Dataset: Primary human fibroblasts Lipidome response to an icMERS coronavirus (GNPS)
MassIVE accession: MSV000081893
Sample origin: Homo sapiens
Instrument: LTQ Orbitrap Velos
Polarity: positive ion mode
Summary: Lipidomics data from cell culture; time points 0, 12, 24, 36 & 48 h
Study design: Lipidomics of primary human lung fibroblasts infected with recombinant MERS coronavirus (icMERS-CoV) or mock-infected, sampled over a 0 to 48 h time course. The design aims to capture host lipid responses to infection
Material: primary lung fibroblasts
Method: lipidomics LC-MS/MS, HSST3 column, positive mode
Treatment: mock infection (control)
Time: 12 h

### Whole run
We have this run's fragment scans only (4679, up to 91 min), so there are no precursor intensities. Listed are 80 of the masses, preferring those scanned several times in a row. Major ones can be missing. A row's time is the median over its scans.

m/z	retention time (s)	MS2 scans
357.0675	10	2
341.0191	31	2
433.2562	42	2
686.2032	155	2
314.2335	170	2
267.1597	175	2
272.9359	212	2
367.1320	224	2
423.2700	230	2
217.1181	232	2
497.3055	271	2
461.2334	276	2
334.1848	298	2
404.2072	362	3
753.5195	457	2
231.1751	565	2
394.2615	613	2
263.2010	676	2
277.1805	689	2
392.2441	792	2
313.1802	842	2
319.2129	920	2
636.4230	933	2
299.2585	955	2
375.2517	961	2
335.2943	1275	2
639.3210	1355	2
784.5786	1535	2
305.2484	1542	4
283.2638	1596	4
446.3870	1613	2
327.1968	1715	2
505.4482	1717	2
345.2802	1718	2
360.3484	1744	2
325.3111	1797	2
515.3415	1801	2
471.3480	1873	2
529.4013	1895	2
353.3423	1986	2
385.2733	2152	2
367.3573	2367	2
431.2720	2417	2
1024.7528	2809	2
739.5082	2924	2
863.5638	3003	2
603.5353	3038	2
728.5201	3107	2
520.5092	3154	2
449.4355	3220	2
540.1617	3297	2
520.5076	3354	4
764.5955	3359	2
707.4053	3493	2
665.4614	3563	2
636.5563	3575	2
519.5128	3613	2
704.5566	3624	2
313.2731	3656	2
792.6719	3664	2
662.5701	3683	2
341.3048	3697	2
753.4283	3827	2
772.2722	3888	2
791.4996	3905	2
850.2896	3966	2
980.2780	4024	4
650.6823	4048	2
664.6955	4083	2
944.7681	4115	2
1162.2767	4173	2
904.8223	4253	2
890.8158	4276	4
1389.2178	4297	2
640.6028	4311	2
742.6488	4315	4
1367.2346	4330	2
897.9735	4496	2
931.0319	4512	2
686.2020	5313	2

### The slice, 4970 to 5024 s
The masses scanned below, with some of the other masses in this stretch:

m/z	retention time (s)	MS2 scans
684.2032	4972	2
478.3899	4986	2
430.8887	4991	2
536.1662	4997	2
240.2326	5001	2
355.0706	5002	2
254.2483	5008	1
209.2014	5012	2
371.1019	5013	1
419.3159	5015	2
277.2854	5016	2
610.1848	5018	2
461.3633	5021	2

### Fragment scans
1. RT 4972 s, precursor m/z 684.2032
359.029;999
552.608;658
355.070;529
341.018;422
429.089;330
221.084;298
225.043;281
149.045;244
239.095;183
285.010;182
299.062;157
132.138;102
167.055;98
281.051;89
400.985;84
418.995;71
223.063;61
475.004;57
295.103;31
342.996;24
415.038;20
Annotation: Likely siloxane background ion.

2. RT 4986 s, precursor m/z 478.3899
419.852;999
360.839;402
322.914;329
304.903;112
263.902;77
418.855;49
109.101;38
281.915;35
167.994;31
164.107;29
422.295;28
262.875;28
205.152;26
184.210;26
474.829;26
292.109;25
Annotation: Ion formula probably C29H52NO4+. This scan alone may not settle the call. Some main peaks are unassigned, so the spectrum may be mixed.

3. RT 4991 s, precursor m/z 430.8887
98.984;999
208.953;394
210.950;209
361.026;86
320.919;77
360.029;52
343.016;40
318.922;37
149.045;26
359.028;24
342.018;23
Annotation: Likely inorganic or metal-containing ion.

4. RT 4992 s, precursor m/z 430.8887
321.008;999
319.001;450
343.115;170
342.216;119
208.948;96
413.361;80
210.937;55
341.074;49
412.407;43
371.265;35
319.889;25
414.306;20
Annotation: Likely inorganic or metal-containing ion. This scan alone may not settle the call.

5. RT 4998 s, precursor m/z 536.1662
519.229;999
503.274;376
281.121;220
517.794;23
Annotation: Likely siloxane background ion. This scan alone may not settle the call.

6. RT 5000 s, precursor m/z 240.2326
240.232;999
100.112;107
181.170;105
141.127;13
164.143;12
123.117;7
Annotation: Ion formula probably C15H30NO+.
Peak assignments:
- 240.232 = C15H30NO+ (precursor)
- 141.127 = C9H17O+ (C6H13N lost)
- 123.117 = C9H15+ (C6H15NO lost)
- 100.112 = C6H14N+ (C9H16O lost)

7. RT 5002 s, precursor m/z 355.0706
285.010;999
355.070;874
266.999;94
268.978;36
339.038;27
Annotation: Likely siloxane background ion.

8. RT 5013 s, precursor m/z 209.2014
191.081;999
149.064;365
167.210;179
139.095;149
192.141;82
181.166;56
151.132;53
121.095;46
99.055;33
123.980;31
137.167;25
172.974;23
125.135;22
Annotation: Composition C13H25N2+; not identified further. This scan alone may not settle the call. Some main peaks are unassigned, so the spectrum may be mixed.

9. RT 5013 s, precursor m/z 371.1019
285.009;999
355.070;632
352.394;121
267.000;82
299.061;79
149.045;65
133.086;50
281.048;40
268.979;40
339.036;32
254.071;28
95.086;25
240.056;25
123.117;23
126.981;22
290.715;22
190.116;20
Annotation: Likely siloxane background ion. This scan alone may not settle the call.

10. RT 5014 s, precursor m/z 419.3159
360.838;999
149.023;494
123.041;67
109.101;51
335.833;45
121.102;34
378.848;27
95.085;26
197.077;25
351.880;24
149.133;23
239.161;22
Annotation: Ion C26H43O4+, likely [M+H]+ of C26H42O4; structure open. Some main peaks are unassigned, so the spectrum may be mixed.

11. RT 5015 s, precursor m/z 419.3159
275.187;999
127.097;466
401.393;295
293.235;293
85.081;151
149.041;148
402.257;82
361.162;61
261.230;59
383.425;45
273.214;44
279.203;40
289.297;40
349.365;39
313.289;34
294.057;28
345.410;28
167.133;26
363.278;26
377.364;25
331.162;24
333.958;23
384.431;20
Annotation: Ion formula probably C26H43O4+. This scan alone may not settle the call. Some main peaks are unassigned, so the spectrum may be mixed.

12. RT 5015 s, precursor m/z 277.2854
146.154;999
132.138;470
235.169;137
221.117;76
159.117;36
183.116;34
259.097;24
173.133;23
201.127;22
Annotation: Fragments with one fitting formula: 146.154 C8H20NO+, 132.138 C7H18NO+.

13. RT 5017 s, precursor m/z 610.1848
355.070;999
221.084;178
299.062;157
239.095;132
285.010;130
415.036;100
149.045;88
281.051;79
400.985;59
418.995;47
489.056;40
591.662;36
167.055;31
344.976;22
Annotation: Likely siloxane background ion.

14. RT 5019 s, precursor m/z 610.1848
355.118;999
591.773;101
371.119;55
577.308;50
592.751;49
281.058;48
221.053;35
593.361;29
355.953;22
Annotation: Likely siloxane background ion. This scan alone may not settle the call.

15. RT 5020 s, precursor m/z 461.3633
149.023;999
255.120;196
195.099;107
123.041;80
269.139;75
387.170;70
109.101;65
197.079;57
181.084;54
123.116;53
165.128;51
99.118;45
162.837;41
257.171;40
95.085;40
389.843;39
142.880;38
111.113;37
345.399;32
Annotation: Ion C29H49O4+, likely [M+H]+ of C29H48O4; structure open. This scan alone may not settle the call.
Ranked candidates for C29H48O4 [M+H]+:
- 21% 1-O-decyl 2-O-undecyl benzene-1,2-dicarboxylate, CCCCCCCCCCCOC(=O)c1ccccc1C(=O)OCCCCCCCCCC
- 10% 2-henicosoxycarbonylbenzoic acid, CCCCCCCCCCCCCCCCCCCCCOC(=O)c1ccccc1C(=O)O
- 69% not listed
Peak assignments:
- 165.128 = C11H17O+
- 149.023 = C8H5O3+
- 123.116 = C9H15+
- 109.101 = C8H13+
- 99.118 = C7H15+
- 95.085 = C7H11+

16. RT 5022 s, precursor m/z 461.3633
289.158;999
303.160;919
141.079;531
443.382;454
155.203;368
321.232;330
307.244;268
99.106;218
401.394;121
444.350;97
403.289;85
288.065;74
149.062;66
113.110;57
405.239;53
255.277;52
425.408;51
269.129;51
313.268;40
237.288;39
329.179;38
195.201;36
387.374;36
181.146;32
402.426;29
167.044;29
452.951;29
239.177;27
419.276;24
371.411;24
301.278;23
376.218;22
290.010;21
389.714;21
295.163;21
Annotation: Composition C29H49O4+; not identified further. This scan alone may not settle the call. Some main peaks are unassigned, so the spectrum may be mixed.

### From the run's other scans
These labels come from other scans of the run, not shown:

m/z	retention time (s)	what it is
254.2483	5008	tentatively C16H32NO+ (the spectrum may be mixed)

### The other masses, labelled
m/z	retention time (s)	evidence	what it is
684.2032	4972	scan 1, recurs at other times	probably a siloxane background ion (perhaps background, or a peak's tail)
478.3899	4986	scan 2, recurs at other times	tentatively C29H52NO4+ (the spectrum may be mixed) (perhaps background, or a peak's tail)
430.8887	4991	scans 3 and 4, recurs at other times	probably an inorganic or metal-containing ion (perhaps background, or a peak's tail)
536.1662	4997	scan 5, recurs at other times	probably a siloxane background ion (perhaps background, or a peak's tail)
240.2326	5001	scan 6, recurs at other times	tentatively C15H30NO+ (perhaps background, or a peak's tail)
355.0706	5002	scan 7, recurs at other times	probably a siloxane background ion (perhaps background, or a peak's tail)
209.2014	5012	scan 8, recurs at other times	probably C13H25N2+ (the spectrum may be mixed) (perhaps background, or a peak's tail)
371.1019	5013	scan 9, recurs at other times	probably a siloxane background ion (perhaps background, or a peak's tail)
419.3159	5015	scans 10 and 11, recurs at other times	probably C26H42O4 [M+H]+ (the spectrum may be mixed) (perhaps background, or a peak's tail)
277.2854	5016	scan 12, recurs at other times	unassigned (perhaps background, or a peak's tail)
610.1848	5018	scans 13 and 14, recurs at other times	probably a siloxane background ion (perhaps background, or a peak's tail)
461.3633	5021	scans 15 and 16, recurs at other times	probably C29H48O4 [M+H]+ (perhaps background, or a peak's tail)